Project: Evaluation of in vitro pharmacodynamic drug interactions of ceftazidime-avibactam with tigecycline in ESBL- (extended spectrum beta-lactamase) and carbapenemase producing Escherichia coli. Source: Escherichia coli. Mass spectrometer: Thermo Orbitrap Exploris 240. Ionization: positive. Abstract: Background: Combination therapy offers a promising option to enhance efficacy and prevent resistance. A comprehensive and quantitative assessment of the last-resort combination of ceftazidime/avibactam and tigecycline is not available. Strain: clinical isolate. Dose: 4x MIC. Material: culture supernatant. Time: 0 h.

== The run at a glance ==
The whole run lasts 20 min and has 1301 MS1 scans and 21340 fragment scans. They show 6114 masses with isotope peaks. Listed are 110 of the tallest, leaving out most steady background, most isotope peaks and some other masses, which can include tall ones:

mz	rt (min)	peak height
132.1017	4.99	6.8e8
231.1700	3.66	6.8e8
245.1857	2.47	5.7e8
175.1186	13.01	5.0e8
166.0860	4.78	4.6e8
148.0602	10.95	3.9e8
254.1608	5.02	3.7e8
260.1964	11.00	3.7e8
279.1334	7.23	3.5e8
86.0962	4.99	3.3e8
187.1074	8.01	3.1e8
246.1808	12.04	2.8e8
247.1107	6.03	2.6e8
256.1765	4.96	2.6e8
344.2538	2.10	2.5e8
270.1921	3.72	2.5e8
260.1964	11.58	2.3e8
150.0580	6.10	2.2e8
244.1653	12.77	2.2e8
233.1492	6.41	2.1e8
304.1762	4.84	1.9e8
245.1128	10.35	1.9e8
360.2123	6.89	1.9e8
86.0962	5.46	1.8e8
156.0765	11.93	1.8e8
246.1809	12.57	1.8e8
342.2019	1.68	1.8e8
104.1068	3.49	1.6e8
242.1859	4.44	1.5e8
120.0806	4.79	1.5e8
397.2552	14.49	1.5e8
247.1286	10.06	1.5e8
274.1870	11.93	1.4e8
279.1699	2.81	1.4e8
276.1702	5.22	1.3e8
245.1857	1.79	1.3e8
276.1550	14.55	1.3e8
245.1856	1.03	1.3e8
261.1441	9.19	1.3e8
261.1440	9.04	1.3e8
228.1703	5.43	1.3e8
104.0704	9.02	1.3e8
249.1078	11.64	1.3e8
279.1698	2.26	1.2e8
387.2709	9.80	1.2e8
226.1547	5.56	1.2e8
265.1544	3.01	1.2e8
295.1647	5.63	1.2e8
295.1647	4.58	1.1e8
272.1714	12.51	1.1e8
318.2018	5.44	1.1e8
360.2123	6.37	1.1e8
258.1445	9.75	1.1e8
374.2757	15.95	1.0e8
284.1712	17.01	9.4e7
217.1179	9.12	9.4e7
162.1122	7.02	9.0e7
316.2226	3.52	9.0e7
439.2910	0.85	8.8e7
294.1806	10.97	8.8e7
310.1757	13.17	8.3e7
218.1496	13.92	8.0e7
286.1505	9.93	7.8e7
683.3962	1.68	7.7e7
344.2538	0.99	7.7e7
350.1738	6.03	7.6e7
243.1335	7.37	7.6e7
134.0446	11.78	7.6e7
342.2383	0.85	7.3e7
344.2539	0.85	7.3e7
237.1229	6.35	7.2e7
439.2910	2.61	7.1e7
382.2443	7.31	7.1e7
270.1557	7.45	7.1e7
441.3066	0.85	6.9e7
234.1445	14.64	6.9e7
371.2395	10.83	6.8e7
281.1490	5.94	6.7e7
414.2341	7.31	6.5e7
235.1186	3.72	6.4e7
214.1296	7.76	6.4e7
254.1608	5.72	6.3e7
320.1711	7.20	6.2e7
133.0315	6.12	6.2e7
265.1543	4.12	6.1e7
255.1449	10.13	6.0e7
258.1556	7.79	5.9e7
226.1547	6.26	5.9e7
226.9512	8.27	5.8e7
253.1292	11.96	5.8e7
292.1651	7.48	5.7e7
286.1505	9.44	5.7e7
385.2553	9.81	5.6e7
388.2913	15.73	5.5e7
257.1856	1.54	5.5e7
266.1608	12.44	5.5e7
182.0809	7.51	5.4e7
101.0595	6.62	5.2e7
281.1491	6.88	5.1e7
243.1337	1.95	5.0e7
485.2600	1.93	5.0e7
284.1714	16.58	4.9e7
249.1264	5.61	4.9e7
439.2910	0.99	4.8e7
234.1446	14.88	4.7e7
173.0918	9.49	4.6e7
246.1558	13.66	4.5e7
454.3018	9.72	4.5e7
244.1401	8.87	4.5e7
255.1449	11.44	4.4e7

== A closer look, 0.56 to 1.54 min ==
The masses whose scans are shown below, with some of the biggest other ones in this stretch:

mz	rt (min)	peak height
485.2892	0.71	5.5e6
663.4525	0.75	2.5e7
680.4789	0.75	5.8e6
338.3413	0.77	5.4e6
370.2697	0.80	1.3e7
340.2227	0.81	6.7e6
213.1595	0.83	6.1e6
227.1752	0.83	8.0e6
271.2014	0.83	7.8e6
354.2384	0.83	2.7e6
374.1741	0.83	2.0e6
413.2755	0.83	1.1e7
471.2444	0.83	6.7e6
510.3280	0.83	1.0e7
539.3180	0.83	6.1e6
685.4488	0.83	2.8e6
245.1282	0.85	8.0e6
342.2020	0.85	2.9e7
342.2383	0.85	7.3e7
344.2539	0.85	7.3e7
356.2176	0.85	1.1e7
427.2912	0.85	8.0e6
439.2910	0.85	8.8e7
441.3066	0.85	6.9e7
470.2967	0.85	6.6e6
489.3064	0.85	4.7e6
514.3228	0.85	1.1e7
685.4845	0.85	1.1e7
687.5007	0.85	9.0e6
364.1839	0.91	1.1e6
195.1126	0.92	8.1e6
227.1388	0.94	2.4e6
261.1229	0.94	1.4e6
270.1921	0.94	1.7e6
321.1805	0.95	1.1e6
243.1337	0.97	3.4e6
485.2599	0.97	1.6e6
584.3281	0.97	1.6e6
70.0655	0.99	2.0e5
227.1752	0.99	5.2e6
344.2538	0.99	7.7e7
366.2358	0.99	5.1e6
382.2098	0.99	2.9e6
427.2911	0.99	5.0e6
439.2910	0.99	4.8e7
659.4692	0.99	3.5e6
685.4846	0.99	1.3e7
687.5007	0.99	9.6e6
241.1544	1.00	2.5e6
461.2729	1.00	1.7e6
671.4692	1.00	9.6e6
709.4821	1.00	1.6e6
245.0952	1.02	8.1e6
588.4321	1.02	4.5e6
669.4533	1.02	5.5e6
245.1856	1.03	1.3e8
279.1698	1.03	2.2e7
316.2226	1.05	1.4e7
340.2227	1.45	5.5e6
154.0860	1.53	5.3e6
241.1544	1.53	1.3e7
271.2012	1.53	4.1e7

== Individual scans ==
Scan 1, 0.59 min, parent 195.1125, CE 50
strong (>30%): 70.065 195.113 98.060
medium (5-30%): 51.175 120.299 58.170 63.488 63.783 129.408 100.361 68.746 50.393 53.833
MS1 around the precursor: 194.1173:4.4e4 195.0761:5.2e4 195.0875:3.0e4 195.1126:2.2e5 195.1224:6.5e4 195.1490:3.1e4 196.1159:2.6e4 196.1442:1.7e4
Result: Tentatively O=C1C2CCCN2C(=O)C2CCCN12 or a related isomer (C10H14N2O2, [M+H]+).

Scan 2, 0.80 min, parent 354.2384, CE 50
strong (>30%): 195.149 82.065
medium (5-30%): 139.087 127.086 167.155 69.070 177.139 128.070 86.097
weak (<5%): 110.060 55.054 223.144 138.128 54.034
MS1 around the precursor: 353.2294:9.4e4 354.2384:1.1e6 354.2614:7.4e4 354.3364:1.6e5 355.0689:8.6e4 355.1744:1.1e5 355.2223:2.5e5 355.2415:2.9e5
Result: Peaks explained: 195.149 C11H19N2O+, 139.087 C7H11N2O+, 127.086 C6H11N2O+, 82.065 C5H8N+. Ion C18H32N3O4+, likely [M+H]+ of C18H31N3O4; structure open. (p = 0.85) Likely class: Carboxylic acids and derivatives.

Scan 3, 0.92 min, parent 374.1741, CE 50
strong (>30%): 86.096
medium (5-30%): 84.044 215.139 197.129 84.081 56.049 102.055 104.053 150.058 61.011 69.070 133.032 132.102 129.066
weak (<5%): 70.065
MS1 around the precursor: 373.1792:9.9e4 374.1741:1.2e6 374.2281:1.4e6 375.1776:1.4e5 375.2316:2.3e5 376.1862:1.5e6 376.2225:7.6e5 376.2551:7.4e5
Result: Peaks explained: 215.139 C10H19N2O3+, 197.129 C10H17N2O2+, 86.096 C5H12N+, 84.081 C5H10N+, 84.044 C4H6NO+, 56.049 C3H6N+. Tentatively Glu-Ile-Met, CCC(C)C(NC(=O)C(N)CCC(=O)O)C(=O)NC(CCSC)C(=O)O or a related isomer (C16H29N3O6S, [M+H-H2O]+). (p = 0.50) Likely class: Polypeptides. The spectrum may be mixed.
Candidates for C16H29N3O6S [M+H-H2O]+, with the chance of each: Glu-Ile-Met, CCC(C)C(NC(=O)C(N)CCC(=O)O)C(=O)NC(CCSC)C(=O)O: 12% | none of these: 88%

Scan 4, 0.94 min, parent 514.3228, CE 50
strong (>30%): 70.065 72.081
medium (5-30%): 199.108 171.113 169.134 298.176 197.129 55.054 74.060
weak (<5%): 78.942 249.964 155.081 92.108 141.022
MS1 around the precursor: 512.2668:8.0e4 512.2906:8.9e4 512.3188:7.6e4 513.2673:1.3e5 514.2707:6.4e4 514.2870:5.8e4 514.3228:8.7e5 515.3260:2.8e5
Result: Ion C24H44N5O7+, likely [M+H]+ of C24H43N5O7; structure open. (p = 0.98). Likely class: Polypeptides.
Candidates for C24H43N5O7 [M+H]+, with the chance of each: CC(C)C(NC(=O)C(NC(=O)C(NC(=O)C1CCCN1C(=O)C(N)C(C)O)C(C)C)C(C)C)C(=O)O (in silico): 22% | none of these: 78%

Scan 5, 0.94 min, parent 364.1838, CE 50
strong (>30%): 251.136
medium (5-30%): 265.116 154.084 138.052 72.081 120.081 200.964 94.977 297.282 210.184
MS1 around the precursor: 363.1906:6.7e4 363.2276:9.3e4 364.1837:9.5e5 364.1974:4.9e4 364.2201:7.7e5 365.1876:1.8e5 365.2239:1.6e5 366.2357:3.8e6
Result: Ion C16H27N3NaO5+, likely [M+Na]+ of C16H27N3O5; structure open. (p = 0.88)

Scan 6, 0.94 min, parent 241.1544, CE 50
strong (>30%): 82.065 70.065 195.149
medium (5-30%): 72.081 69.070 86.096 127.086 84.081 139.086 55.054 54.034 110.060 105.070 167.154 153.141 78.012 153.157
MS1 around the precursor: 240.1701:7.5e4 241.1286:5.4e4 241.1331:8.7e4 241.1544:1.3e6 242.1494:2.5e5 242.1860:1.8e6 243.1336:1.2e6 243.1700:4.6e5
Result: Fragments: 195.149 C11H19N2O+, 82.065 C5H8N+, 70.065 C4H8N+. Ion C12H21N2O3+, likely [M+H]+ of C12H20N2O3; structure open. (p = 0.85). Likely class: Carboxylic acids and derivatives.
Candidates for C12H20N2O3 [M+H]+, with the chance of each: CCC(C)C(NC(=O)C1=NCCCC1)C(=O)O (in silico): 11% | CC(C)CC(NC(=O)C1=NCCCC1)C(=O)O (in silico): 3% | none of these: 86%

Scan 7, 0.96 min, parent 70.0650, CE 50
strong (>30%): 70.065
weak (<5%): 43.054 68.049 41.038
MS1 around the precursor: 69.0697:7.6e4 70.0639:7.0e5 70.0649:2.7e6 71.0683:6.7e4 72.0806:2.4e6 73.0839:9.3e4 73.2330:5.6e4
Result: Appears at about the same time as scan 6, whose fragments include this mass, so it may be a piece broken off in the ion source. From this scan alone: Precursor loses HCN to 43.054. The ion is C4H8N+. (p = 0.99)

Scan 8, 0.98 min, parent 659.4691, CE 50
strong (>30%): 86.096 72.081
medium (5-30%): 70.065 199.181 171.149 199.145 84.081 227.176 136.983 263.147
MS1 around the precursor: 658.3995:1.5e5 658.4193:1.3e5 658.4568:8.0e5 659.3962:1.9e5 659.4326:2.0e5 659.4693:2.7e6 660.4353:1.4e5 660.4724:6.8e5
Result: Ion formula probably C32H63N6O8+. (p = 0.84).
Candidates for C16H31N3O4 [2M+H]+, with the chance of each: Val-Leu-Val, CC(C)CC(NC(=O)C(N)C(C)C)C(=O)NC(C(=O)O)C(C)C: 18% | Val-Val-Ile, CCC(C)C(NC(=O)C(NC(=O)C(N)C(C)C)C(C)C)C(=O)O: 8% | Val-Ile-Val, CCC(C)C(NC(=O)C(N)C(C)C)C(=O)NC(C(=O)O)C(C)C: 5% | Val-Val-Leu, CC(C)CC(NC(=O)C(NC(=O)C(N)C(C)C)C(C)C)C(=O)O: 4% | none of these: 65%

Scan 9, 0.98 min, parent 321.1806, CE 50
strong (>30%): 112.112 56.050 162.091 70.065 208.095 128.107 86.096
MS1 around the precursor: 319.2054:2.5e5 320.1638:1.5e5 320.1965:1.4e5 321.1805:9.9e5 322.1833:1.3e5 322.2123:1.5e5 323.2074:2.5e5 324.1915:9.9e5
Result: Ion C17H25N2O4+, likely [M+H]+ of C17H24N2O4; structure open. (p = 0.80) Likely class: Carboxylic acids and derivatives. This scan alone may not settle the call.

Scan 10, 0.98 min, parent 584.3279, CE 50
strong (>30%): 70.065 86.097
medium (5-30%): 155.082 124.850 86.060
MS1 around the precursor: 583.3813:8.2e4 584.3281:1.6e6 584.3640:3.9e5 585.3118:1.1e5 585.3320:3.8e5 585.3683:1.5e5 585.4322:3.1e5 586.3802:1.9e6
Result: Low-mass fragments fit 155.082 C7H11N2O2+, 86.097 C5H12N+, 86.060 C4H8NO+, 70.065 C4H8N+. Possible markers: 86.097 (leucine or isoleucine immonium), 70.065 (proline immonium). Ranked ion formulas (unconfirmed): C27H46N5O9+ 0.70. Top candidate: [M+H]+ of C27H45N5O9.

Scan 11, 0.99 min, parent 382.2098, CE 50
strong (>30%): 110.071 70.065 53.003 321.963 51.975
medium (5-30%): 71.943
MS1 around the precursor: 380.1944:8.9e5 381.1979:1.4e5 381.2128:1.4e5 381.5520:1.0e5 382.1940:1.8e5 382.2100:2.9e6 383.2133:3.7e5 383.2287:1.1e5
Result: Tentatively Leu-Ile-Val, CCC(C)C(NC(=O)C(N)CC(C)C)C(=O)NC(C(=O)O)C(C)C or a related isomer (C17H33N3O4, [M+K]+). Another ion of the same compound would help confirm this. (p = 0.51)

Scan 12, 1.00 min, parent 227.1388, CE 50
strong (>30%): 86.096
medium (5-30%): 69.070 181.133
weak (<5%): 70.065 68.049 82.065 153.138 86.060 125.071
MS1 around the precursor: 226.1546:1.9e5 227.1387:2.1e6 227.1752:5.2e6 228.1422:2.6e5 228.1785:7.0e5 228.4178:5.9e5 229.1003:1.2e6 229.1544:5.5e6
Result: Fragments: 181.133 C10H17N2O+, 86.096 C5H12N+, 69.070 C5H9+. Ion C11H19N2O3+, likely [M+H]+ of C11H18N2O3; structure open. (p = 0.85) Likely class: Carboxylic acids and derivatives. The spectrum may be mixed.
Candidates for C11H18N2O3 [M+H]+, with the chance of each: CCC(C)C1NC(=O)C2C(O)CCN2C1=O: 8% | CCC(C)C1NC(=O)C2CCC(O)N2C1=O: 5% | cyclo(2-Hydroxy-Pro-Leu), CC(C)CC1NC(=O)C2(O)CCCN2C1=O: 4% | Staphyloamide A, CCC(C)C1NC(=O)C2(O)CCCN2C1=O: 4% | CC(C)CC1NC(=O)C2C(O)CCN2C1=O: 3% | none of these: 76%

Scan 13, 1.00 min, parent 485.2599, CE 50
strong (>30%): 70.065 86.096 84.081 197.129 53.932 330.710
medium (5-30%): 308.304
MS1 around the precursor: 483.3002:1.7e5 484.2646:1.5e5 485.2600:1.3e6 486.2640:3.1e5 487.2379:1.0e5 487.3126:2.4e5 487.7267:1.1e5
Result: Ion formula probably C22H37N4O8+. This scan alone may not settle the call. (p = 0.71)

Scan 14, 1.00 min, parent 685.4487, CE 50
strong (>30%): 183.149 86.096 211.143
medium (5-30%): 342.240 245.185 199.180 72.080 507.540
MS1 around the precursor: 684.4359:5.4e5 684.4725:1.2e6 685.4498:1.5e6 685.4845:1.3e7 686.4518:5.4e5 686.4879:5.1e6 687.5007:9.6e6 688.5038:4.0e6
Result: Low-mass fragments fit 86.096 C5H12N+, 72.080 C4H10N+. Possible markers: 86.096 (leucine or isoleucine immonium). The spectrum may be mixed.

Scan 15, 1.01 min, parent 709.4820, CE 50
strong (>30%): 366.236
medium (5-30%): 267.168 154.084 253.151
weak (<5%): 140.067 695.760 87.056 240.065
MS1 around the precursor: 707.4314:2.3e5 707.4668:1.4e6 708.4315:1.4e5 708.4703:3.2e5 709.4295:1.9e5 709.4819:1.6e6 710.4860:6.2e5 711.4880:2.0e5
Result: Comes out with scan 11, and the two masses fit one molecule, C17H33N3O4, as [M+K]+ there and [2M+Na]+ here. That would make the ion C34H66N6NaO8+.

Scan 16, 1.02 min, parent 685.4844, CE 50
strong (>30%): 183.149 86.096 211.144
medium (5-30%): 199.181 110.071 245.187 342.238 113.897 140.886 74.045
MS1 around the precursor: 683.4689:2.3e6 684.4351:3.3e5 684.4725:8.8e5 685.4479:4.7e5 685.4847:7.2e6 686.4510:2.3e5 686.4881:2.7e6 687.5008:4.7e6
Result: Low-mass fragments fit 110.071 C5H8N3+, 86.096 C5H12N+. Possible markers: 86.096 (leucine or isoleucine immonium). Ranked ion formulas (unconfirmed): C34H65N6O8+ 0.40.

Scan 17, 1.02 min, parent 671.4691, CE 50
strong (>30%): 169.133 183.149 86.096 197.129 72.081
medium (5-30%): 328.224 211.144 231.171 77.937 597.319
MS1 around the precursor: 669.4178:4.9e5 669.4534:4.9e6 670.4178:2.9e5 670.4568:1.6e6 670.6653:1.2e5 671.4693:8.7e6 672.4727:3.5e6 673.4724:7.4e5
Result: Low-mass fragments fit 169.133 C9H17N2O+, 86.096 C5H12N+, 72.081 C4H10N+. Possible markers: 86.096 (leucine or isoleucine immonium). Ranked ion formulas (unconfirmed): C33H63N6O8+ 0.40.

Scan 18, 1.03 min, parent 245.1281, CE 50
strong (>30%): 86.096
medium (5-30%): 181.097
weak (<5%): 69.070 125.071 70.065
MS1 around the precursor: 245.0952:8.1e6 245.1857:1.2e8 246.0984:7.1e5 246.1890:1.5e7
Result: Assigned ions: 181.097 C9H13N2O2+, 125.071 C6H9N2O+, 86.096 C5H12N+, 69.070 C5H9+. Tentatively cyclo(L-Phe-D-Pro), O=C1NC(Cc2ccccc2)C(=O)N2CCCC12 or a related isomer (C14H16N2O2, [M+H]+). (p = 0.64) The spectrum may be mixed.
Candidates for C14H16N2O2 [M+H]+, with the chance of each: cyclo(L-Phe-D-Pro), O=C1NC(Cc2ccccc2)C(=O)N2CCCC12: 44% | none of these: 56%

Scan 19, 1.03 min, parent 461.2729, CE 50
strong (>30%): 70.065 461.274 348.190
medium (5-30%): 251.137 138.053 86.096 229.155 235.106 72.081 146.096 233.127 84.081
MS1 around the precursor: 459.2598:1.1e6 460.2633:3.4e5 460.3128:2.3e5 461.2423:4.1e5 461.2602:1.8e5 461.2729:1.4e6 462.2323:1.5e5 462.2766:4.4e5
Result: Ion C22H38N4NaO5+, likely [M+Na]+ of C22H38N4O5; structure open. (p = 0.86).
Candidates for C22H38N4O5 [M+Na]+, with the chance of each: CC(C)CC(N)C(=O)N1CCCC1C(=O)N1CCCC1C(=O)NC(CC(C)C)C(=O)O: 5% | CCC(C)C(N)C(=O)N1CCCC1C(=O)N1CCCC1C(=O)NC(C(=O)O)C(C)CC (in silico): 4% | CCC(C)C(N)C(=O)N1CCCC1C(=O)N1CCCC1C(=O)NC(CC(C)C)C(=O)O (in silico): 4% | none of these: 87%

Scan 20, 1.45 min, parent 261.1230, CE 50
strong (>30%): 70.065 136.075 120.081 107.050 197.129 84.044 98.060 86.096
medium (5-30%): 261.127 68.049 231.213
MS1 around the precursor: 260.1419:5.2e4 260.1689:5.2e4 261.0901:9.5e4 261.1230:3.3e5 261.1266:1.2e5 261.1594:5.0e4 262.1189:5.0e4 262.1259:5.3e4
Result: Marker ions: 136.075 tyrosine immonium, 120.081 phenylalanine immonium, 70.065 pyrrolinium (proline/pyrrolidine immonium). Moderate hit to cyclo(tyrosyl-prolyl), Oc1ccc(CC2NC(=O)C3CCCN3C2=O)cc1; C14H16N2O3 as [M+H]+. The formula is firmer than the structure. Compound class: Organic acids and derivatives > Carboxylic acids and derivatives.

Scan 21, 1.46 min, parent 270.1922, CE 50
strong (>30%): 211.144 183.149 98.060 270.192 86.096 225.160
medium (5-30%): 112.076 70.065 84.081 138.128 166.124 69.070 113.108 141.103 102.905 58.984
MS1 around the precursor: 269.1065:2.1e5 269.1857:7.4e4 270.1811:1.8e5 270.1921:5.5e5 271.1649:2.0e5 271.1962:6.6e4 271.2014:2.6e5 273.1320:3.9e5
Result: Ion C12H24N5O2+, likely [M+H]+ of C12H23N5O2; structure open. (p = 0.96). Likely class: Carboxylic acids and derivatives.
Candidates for C12H23N5O2 [M+H]+, with the chance of each: cyclo(L-Leu-Arg), CC(C)CC1NC(=O)C(CCCNC(=N)N)NC1=O: 44% | CCC(C)C1NC(=O)C(CCCNC(=N)N)NC1=O (in silico): 7% | none of these: 49%

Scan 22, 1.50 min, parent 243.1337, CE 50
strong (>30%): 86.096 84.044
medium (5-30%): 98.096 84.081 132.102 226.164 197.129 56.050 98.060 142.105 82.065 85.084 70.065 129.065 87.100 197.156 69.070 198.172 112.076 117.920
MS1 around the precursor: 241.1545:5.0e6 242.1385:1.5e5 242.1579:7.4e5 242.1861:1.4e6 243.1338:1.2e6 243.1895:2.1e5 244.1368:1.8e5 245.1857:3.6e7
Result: Assigned product ions: 197.129 C10H17N2O2+, 132.102 C6H14NO2+, 98.096 C6H12N+, 86.096 C5H12N+, 84.081 C5H10N+, 84.044 C4H6NO+. The ion is C11H19N2O4+. (p = 1.00) Likely class: Carboxylic acids and derivatives.

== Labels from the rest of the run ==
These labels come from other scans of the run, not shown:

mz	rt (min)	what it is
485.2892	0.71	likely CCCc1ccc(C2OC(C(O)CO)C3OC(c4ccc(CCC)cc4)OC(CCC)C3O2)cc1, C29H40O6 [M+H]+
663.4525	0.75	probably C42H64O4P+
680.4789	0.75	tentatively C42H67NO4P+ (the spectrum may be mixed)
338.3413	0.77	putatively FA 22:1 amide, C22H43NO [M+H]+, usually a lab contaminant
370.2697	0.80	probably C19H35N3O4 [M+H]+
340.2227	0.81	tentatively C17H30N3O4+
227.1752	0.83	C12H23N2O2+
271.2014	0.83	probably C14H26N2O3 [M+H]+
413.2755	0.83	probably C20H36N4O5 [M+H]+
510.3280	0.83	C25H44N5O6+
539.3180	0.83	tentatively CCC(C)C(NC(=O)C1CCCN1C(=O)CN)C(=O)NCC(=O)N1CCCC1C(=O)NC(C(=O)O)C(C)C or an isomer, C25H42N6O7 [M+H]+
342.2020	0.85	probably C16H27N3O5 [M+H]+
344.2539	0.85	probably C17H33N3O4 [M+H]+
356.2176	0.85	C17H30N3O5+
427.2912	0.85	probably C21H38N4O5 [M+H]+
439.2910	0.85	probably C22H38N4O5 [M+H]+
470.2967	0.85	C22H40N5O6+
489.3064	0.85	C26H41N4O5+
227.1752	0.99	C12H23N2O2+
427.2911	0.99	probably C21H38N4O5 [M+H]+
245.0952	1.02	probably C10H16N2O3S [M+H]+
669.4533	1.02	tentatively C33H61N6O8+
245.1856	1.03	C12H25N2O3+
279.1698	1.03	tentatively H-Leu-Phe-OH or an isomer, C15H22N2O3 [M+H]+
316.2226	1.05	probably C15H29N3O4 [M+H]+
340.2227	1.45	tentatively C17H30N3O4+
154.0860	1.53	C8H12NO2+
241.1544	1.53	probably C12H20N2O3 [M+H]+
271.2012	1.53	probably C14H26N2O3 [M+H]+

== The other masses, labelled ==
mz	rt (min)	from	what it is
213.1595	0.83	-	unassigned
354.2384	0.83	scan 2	probably C18H31N3O4 [M+H]+
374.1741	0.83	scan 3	tentatively Glu-Ile-Met or an isomer, C16H29N3O6S [M+H-H2O]+ (the spectrum may be mixed)
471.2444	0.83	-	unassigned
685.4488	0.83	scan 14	unassigned
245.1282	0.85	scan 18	tentatively cyclo(L-Phe-D-Pro) or an isomer, C14H16N2O2 [M+H]+ (the spectrum may be mixed)
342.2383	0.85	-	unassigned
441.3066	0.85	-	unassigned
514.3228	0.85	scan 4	probably C24H43N5O7 [M+H]+
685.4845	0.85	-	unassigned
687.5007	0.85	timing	probably [2M+H]+ of the molecule that gives 344.2539 (C17H33N3O4)
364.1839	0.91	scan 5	probably C16H27N3O5 [M+Na]+
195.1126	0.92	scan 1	tentatively O=C1C2CCCN2C(=O)C2CCCN12 or an isomer, C10H14N2O2 [M+H]+
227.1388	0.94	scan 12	probably C11H18N2O3 [M+H]+ (the spectrum may be mixed)
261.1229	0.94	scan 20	tentatively cyclo(tyrosyl-prolyl) or an isomer, C14H16N2O3 [M+H]+
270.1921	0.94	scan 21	probably C12H23N5O2 [M+H]+
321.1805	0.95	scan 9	probably C17H24N2O4 [M+H]+
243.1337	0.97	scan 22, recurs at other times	C11H19N2O4+ (perhaps background, or a peak's tail)
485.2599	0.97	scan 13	tentatively C22H37N4O8+
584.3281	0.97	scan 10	unassigned
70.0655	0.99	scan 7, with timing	C4H8N+, probably an in-source fragment of the molecule that gives 382.2098 (tentatively Leu-Ile-Val or an isomer)
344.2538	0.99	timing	probably [M+H]+ of the molecule that gives 382.2098 (tentatively Leu-Ile-Val or an isomer)
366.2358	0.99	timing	probably [M+Na]+ of the molecule that gives 382.2098 (tentatively Leu-Ile-Val or an isomer)
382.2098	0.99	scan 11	tentatively Leu-Ile-Val or an isomer, C17H33N3O4 [M+K]+
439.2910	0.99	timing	probably [M+H]+ of the molecule that gives 461.2729 (C22H38N4O5)
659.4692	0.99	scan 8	tentatively C32H63N6O8+
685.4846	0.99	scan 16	unassigned
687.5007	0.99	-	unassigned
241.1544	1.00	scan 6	probably C12H20N2O3 [M+H]+
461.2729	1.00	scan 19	probably C22H38N4O5 [M+Na]+
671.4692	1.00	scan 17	unassigned
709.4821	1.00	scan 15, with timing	probably [2M+Na]+ of the molecule that gives 382.2098 (tentatively Leu-Ile-Val or an isomer)
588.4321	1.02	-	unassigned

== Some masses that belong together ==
- At 0.85 min, 2 masses probably come from one molecule, C17H33N3O4: 344.2539 [M+H]+ and 687.5007 [2M+H]+.
- At 0.99 min, 5 masses probably come from one molecule, tentatively Leu-Ile-Val or an isomer (C17H33N3O4): 382.2098 [M+K]+, 344.2538 [M+H]+, 366.2358 [M+Na]+, 709.4821 [2M+Na]+ and 70.0655 fragment.
- At 1.00 min, 2 masses probably come from one molecule, C22H38N4O5: 461.2729 [M+Na]+ and 439.2910 [M+H]+.